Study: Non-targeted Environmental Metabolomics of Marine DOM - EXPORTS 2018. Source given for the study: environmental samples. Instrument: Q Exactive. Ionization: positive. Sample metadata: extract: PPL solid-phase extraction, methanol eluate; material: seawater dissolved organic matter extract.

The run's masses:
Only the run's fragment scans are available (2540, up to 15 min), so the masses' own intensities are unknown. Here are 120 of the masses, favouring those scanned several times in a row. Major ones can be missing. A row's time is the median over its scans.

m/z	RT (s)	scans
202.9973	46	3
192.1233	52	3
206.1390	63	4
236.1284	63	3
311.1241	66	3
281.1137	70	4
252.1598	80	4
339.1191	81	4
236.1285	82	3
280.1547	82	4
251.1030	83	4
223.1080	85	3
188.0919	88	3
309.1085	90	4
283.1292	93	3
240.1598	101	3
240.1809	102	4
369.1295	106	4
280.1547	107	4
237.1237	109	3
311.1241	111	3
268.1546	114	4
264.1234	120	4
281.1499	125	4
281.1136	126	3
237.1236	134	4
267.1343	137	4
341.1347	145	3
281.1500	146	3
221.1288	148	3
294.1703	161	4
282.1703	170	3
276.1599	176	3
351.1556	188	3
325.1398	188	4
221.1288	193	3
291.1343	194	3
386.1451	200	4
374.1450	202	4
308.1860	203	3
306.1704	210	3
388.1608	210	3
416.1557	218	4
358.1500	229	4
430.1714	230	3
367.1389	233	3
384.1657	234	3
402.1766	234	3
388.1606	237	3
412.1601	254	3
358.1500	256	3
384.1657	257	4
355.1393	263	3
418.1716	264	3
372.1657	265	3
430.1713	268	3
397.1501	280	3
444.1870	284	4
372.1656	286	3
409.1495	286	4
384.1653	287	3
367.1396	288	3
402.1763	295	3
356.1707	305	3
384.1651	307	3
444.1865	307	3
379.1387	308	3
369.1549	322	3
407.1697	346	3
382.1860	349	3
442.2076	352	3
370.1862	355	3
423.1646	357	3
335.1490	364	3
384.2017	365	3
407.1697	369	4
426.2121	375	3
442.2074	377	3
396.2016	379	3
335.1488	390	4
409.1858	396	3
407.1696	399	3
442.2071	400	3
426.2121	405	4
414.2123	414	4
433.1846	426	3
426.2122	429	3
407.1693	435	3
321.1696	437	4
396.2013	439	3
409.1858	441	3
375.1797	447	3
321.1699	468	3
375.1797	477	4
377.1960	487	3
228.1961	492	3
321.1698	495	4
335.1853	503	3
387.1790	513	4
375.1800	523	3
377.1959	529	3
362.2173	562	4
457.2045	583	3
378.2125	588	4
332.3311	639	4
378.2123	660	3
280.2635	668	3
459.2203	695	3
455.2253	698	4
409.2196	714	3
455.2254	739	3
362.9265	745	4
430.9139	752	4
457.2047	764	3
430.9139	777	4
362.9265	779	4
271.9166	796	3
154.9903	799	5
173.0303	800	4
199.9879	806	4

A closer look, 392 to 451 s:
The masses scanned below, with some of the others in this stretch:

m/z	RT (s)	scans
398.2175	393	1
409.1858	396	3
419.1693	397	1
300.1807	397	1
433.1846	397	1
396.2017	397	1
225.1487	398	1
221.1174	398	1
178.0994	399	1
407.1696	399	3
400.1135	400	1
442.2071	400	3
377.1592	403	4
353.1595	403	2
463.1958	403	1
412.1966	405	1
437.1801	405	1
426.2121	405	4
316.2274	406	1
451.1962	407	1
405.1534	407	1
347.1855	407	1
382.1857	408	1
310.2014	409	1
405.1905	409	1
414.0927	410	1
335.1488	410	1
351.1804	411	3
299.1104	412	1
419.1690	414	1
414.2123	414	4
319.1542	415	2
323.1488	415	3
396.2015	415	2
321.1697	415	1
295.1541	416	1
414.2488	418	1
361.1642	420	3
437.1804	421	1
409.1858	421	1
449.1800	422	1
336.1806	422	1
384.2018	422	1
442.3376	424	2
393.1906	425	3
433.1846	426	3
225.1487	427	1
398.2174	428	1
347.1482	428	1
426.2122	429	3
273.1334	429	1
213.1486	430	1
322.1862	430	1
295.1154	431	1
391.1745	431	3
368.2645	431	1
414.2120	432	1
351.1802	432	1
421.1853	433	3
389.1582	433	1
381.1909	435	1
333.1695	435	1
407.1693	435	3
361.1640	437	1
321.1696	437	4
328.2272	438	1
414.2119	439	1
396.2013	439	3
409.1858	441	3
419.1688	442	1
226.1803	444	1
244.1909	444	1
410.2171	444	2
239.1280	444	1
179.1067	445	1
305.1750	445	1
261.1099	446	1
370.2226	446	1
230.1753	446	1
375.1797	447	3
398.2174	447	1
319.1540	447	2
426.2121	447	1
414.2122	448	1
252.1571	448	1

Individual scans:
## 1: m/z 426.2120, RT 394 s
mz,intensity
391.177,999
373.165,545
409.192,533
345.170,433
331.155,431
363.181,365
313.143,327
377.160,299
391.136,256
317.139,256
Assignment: Assigned ions: 373.165 C21H25O6+, 345.170 C20H25O5+, 331.155 C19H23O5+. Likely formula C21H28O8 ([M+NH4]+, ion C21H32NO8+). (p = 0.96)

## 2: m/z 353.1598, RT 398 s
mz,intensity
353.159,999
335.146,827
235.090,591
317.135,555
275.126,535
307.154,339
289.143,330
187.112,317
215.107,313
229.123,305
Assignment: Losses from the precursor: CH2O2 to 307.154, CH2O2 + H2O to 289.143. Fragments: 307.154 C17H23O5+, 289.143 C17H21O4+, 215.107 C14H15O2+, 187.112 C13H15O+. Likely formula C18H24O7 ([M+H]+, ion C18H25O7+). (p = 0.85)

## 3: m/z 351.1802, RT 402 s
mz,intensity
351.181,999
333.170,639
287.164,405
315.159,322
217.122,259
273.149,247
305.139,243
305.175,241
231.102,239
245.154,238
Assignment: Fragment formulas: 333.170 C19H25O5+, 315.159 C19H23O4+, 287.164 C18H23O3+. The ion is C19H27O6+. (p = 1.00)

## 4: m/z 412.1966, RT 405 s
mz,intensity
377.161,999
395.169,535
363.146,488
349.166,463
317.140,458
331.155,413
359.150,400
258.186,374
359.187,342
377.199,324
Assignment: Losses from the precursor: NH3 to 395.169. Peaks explained: 395.169 C20H27O8+, 331.155 C19H23O5+, 317.140 C18H21O5+. The ion is C20H30NO8+. (p = 1.00)

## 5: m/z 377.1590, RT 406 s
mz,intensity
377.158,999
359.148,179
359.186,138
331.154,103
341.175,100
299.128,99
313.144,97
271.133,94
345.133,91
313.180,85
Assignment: Losses from the precursor: H2O to 359.148, CH4O to 345.133, CH2O2 to 331.154, CH2O2 + H2O to 313.144. Fragment formulas: 345.133 C19H21O6+, 331.154 C19H23O5+, 313.144 C19H21O4+, 299.128 C18H19O4+, 271.133 C17H19O3+. Likely formula C20H24O7 ([M+H]+, ion C20H25O7+). (p = 0.88)

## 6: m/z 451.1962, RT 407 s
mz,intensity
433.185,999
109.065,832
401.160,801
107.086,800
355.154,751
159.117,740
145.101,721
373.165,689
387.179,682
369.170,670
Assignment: Assigned product ions: 433.185 C23H29O8+, 401.160 C22H25O7+, 355.154 C21H23O5+, 159.117 C12H15+, 109.065 C7H9O+, 107.086 C8H11+. Likely formula C23H30O9 ([M+H]+, ion C23H31O9+). (p = 0.83)

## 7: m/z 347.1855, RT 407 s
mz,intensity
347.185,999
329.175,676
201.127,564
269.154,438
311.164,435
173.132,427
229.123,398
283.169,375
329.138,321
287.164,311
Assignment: Assigned ions: 329.175 C20H25O4+, 269.154 C18H21O2+, 201.127 C14H17O+. The ion is C20H27O5+. (p = 1.00)

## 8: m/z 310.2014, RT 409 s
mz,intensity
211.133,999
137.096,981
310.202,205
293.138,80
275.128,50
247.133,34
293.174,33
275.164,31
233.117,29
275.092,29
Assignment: The ion is C17H28NO4+. (p = 1.00)

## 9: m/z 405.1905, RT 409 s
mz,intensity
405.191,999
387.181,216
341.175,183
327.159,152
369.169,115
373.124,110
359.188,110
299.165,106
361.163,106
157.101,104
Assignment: Fragment formulas: 387.181 C22H27O6+, 369.169 C22H25O5+, 341.175 C21H25O4+, 327.159 C20H23O4+. Likely formula C22H28O7 ([M+H]+, ion C22H29O7+). (p = 0.82) Likely class: Prenol lipids.

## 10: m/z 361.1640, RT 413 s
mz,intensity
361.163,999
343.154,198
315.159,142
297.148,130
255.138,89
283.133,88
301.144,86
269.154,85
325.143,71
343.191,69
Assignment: Fragment formulas: 343.154 C20H23O5+, 315.159 C19H23O4+. The ion is C20H25O6+. (p = 1.00)

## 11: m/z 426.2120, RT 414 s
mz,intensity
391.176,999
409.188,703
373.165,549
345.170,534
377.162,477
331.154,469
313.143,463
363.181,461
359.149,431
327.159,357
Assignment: Assigned ions: 391.176 C21H27O7+, 373.165 C21H25O6+. Likely formula C21H28O8 ([M+NH4]+, ion C21H32NO8+). (p = 0.92)

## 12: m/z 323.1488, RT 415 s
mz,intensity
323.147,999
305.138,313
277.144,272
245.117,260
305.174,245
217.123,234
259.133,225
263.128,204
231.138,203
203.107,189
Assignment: Likely formula C17H22O6 ([M+H]+, ion C17H23O6+). (p = 0.87)

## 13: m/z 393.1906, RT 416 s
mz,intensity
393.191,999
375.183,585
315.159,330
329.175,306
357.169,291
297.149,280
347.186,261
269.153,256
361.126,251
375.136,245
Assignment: Losses from the precursor: 2 H2O to 357.169, CH2O2 to 347.186, CH2O2 + H2O to 329.175. Peaks explained: 357.169 C21H25O5+, 329.175 C20H25O4+, 315.159 C19H23O4+. Likely formula C21H28O7 ([M+H]+, ion C21H29O7+). (p = 0.87)

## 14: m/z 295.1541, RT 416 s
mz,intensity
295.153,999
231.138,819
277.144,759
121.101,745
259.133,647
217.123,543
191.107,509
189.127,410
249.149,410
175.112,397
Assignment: Assigned product ions: 277.144 C16H21O4+, 231.138 C15H19O2+, 121.101 C9H13+. Likely formula C16H22O5 ([M+H]+, ion C16H23O5+). (p = 0.93)

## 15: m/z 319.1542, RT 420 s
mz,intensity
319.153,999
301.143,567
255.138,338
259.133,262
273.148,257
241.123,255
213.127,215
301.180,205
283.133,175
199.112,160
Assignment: Peaks explained: 301.143 C18H21O4+, 255.138 C17H19O2+. The ion is C18H23O5+. (p = 1.00)

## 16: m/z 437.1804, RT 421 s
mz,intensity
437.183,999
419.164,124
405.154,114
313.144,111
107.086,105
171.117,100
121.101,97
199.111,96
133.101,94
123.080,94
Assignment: Losses from the precursor: CH4O to 405.154. Fragment formulas: 405.154 C21H25O8+, 313.144 C19H21O4+. Tentative composition C22H29O9+. (p = 0.81)

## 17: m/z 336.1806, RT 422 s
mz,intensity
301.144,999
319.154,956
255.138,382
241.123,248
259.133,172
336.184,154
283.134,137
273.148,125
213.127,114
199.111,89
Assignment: Likely formula C18H22O5 ([M+NH4]+, ion C18H26NO5+). (p = 0.98)

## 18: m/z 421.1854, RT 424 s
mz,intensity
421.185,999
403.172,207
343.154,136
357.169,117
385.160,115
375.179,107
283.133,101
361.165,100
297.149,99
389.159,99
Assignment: Losses from the precursor: CH4O to 389.159, CH2O2 to 375.179, C2H4O2 to 361.165, CH2O2 + H2O to 357.169. Likely formula C22H28O8 ([M+H]+, ion C22H29O8+). (p = 0.87)

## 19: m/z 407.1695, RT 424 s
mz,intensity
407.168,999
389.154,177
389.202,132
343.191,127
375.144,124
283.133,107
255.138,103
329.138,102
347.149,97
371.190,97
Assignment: Losses from the precursor: CH4O to 375.144, C2H4O2 to 347.149. Fragments: 375.144 C20H23O7+, 283.133 C18H19O3+. Tentative composition C21H27O8+. (p = 0.58)

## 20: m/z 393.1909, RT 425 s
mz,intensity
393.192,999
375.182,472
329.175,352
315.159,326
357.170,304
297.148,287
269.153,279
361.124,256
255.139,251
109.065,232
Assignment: Losses from the precursor: 2 H2O to 357.170, CH2O2 + H2O to 329.175. Fragments: 357.170 C21H25O5+, 329.175 C20H25O4+, 315.159 C19H23O4+, 297.148 C19H21O3+. Likely formula C21H28O7 ([M+H]+, ion C21H29O7+). (p = 0.87)

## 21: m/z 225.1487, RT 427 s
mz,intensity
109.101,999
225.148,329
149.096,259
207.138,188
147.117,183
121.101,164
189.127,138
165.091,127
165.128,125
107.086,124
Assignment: Fragments: 149.096 C10H13O+, 109.101 C8H13+. Likely formula C13H20O3 ([M+H]+, ion C13H21O3+). (p = 0.90)

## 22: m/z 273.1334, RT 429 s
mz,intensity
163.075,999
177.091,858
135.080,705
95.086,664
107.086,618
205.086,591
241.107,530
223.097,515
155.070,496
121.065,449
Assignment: Peaks explained: 177.091 C11H13O2+, 163.075 C10H11O2+. The ion is C13H21O6+. (p = 1.00)

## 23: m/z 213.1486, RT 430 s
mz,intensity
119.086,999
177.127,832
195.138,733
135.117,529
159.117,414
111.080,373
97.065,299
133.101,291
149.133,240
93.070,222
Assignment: Assigned product ions: 195.138 C12H19O2+, 177.127 C12H17O+, 135.117 C10H15+, 119.086 C9H11+. Likely formula C12H20O3 ([M+H]+, ion C12H21O3+). (p = 0.88)

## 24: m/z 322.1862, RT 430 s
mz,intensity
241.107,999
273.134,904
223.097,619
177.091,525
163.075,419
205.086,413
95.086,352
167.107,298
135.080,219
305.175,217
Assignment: Fragment formulas: 273.134 C13H21O6+, 241.107 C12H17O5+, 223.097 C12H15O4+, 177.091 C11H13O2+. Likely formula C14H24O7 ([M+NH4]+, ion C14H28NO7+). (p = 0.99)

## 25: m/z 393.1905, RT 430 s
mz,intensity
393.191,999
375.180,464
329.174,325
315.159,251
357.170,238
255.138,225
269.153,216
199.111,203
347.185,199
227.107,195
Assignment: Likely formula C21H28O7 ([M+H]+, ion C21H29O7+). (p = 0.86)

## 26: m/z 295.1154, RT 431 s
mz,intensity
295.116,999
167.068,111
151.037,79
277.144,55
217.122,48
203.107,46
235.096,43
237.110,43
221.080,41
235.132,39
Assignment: Fragment formulas: 235.096 C13H15O4+, 203.107 C13H15O2+, 167.068 C7H12NaO3+, 151.037 C6H8NaO3+. Likely formula C13H20O6 ([M+Na]+, ion C13H20NaO6+). (p = 0.95)

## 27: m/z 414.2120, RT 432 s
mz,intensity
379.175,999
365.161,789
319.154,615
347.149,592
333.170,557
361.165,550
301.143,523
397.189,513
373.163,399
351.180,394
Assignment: Assigned ions: 379.175 C20H27O7+, 365.161 C19H25O7+, 347.149 C19H23O6+, 319.154 C18H23O5+. Likely formula C20H28O8 ([M+NH4]+, ion C20H32NO8+). (p = 0.96)

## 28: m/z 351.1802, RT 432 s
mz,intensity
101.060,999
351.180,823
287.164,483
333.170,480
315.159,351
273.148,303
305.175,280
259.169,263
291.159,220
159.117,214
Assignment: Fragments: 333.170 C19H25O5+, 287.164 C18H23O3+, 101.060 C5H9O2+. The ion is C19H27O6+. (p = 1.00)

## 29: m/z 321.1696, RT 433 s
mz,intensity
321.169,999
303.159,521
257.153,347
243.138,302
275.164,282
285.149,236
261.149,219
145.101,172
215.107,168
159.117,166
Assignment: Fragment formulas: 303.159 C18H23O4+, 275.164 C17H23O3+, 257.153 C17H21O2+, 243.138 C16H19O2+. The ion is C18H25O5+. (p = 1.00)

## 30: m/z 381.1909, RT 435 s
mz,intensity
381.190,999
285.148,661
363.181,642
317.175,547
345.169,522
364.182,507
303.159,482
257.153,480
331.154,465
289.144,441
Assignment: Fragment formulas: 363.181 C20H27O6+, 345.169 C20H25O5+, 317.175 C19H25O4+, 285.148 C18H21O3+. Tentative composition C20H29O7+. (p = 0.78)

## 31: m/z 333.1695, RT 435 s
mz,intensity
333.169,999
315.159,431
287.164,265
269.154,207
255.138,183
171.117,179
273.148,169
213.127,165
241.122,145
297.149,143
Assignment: Peaks explained: 315.159 C19H23O4+, 287.164 C18H23O3+, 269.154 C18H21O2+, 255.138 C17H19O2+. The ion is C19H25O5+. (p = 1.00)

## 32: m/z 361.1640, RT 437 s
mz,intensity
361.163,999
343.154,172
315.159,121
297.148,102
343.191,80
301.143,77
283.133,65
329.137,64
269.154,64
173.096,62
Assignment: Assigned product ions: 343.154 C20H23O5+, 315.159 C19H23O4+. The ion is C20H25O6+. (p = 1.00)

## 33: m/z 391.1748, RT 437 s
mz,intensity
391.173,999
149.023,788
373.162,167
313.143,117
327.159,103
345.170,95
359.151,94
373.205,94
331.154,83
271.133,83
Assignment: Fragments: 345.170 C20H25O5+, 327.159 C20H23O4+, 313.143 C19H21O4+, 149.023 C8H5O3+. The ion is C21H27O7+. (p = 1.00)

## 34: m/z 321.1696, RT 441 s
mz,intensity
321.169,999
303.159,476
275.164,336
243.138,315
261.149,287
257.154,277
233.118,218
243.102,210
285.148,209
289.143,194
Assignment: Assigned ions: 303.159 C18H23O4+, 275.164 C17H23O3+. The ion is C18H25O5+. (p = 1.00)

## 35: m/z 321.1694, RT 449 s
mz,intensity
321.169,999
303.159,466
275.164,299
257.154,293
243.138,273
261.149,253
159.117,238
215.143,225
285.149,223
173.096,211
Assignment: Fragments: 303.159 C18H23O4+, 275.164 C17H23O3+. The ion is C18H25O5+. (p = 1.00)

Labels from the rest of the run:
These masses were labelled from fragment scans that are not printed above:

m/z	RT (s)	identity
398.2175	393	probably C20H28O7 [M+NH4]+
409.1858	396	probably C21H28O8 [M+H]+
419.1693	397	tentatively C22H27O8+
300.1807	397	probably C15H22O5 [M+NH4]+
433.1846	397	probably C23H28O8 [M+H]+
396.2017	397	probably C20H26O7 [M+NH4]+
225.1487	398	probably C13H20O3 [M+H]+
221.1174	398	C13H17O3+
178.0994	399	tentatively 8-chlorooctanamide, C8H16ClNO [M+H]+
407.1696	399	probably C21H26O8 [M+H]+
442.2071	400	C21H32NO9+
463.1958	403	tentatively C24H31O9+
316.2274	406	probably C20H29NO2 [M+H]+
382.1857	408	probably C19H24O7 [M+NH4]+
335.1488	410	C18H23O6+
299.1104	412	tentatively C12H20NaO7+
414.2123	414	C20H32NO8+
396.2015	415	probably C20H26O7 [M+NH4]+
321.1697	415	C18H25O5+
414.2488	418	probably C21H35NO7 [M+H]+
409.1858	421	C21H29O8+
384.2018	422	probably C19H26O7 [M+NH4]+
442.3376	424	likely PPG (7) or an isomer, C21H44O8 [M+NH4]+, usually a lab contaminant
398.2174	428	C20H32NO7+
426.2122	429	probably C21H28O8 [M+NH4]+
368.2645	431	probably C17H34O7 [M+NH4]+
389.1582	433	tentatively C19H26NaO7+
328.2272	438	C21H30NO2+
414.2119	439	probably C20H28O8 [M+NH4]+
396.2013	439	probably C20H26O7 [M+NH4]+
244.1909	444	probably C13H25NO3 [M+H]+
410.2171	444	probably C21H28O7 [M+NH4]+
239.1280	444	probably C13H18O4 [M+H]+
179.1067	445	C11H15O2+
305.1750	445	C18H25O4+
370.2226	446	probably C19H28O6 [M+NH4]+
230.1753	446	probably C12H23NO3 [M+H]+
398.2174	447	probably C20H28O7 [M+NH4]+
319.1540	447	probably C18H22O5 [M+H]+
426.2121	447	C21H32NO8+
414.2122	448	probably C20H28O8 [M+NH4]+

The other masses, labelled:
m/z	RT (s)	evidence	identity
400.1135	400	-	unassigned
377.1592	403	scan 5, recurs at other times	probably C20H24O7 [M+H]+ (perhaps background, or a peak's tail)
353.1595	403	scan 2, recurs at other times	probably C18H24O7 [M+H]+ (perhaps background, or a peak's tail)
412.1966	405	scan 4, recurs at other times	C20H30NO8+ (perhaps background, or a peak's tail)
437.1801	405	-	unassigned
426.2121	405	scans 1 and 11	probably C21H28O8 [M+NH4]+
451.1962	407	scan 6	probably C23H30O9 [M+H]+
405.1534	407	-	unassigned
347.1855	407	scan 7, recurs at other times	C20H27O5+ (perhaps background, or a peak's tail)
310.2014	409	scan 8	C17H28NO4+
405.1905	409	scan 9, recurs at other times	probably C22H28O7 [M+H]+ (perhaps background, or a peak's tail)
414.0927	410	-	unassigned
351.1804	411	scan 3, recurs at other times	C19H27O6+ (perhaps background, or a peak's tail)
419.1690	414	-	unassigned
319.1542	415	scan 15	C18H23O5+
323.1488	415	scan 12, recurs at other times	probably C17H22O6 [M+H]+ (perhaps background, or a peak's tail)
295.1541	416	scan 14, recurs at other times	probably C16H22O5 [M+H]+ (perhaps background, or a peak's tail)
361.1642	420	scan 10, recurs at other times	C20H25O6+ (perhaps background, or a peak's tail)
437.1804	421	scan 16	tentatively C22H29O9+
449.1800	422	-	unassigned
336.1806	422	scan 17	probably C18H22O5 [M+NH4]+
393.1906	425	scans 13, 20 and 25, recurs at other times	probably C21H28O7 [M+H]+ (perhaps background, or a peak's tail)
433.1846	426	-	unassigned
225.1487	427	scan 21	probably C13H20O3 [M+H]+
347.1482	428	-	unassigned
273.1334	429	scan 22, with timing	probably [M+H]+ of the molecule that gives 295.1154 (C13H20O6)
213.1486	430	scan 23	probably C12H20O3 [M+H]+
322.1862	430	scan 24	probably C14H24O7 [M+NH4]+
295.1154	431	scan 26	probably C13H20O6 [M+Na]+
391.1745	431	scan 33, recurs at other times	C21H27O7+ (perhaps background, or a peak's tail)
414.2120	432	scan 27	probably C20H28O8 [M+NH4]+
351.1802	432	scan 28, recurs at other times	C19H27O6+ (perhaps background, or a peak's tail)
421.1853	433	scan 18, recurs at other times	probably C22H28O8 [M+H]+ (perhaps background, or a peak's tail)
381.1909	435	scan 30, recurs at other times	tentatively C20H29O7+ (perhaps background, or a peak's tail)
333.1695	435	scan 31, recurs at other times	C19H25O5+ (perhaps background, or a peak's tail)
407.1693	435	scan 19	tentatively C21H27O8+
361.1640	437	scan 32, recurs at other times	C20H25O6+ (perhaps background, or a peak's tail)
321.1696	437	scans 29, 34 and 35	C18H25O5+
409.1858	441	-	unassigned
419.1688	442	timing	probably [M+Na]+ of the molecule that gives 414.2119 (C20H28O8)
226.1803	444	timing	probably [M+H-H2O]+ of the molecule that gives 244.1909 (C13H25NO3)
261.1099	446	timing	probably [M+Na]+ of the molecule that gives 239.1280 (C13H18O4)
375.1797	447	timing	probably [M+H-H2O]+ of the molecule that gives 410.2171 (C21H28O7)
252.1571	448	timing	probably [M+Na]+ of the molecule that gives 230.1753 (C12H23NO3)

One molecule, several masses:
- At 431 s, 2 masses probably come from one molecule, C13H20O6: 295.1154 [M+Na]+ and 273.1334 [M+H]+.
- At 439 s, 2 masses probably come from one molecule, C20H28O8: 414.2119 [M+NH4]+ and 419.1688 [M+Na]+.
- At 444 s, 2 masses probably come from one molecule, C13H25NO3: 244.1909 [M+H]+ and 226.1803 [M+H-H2O]+.
- At 444 s, 2 masses probably come from one molecule, C21H28O7: 410.2171 [M+NH4]+ and 375.1797 [M+H-H2O]+.
- At 444 s, 2 masses probably come from one molecule, C13H18O4: 239.1280 [M+H]+ and 261.1099 [M+Na]+.
- At 446 s, 2 masses probably come from one molecule, C12H23NO3: 230.1753 [M+H]+ and 252.1571 [M+Na]+.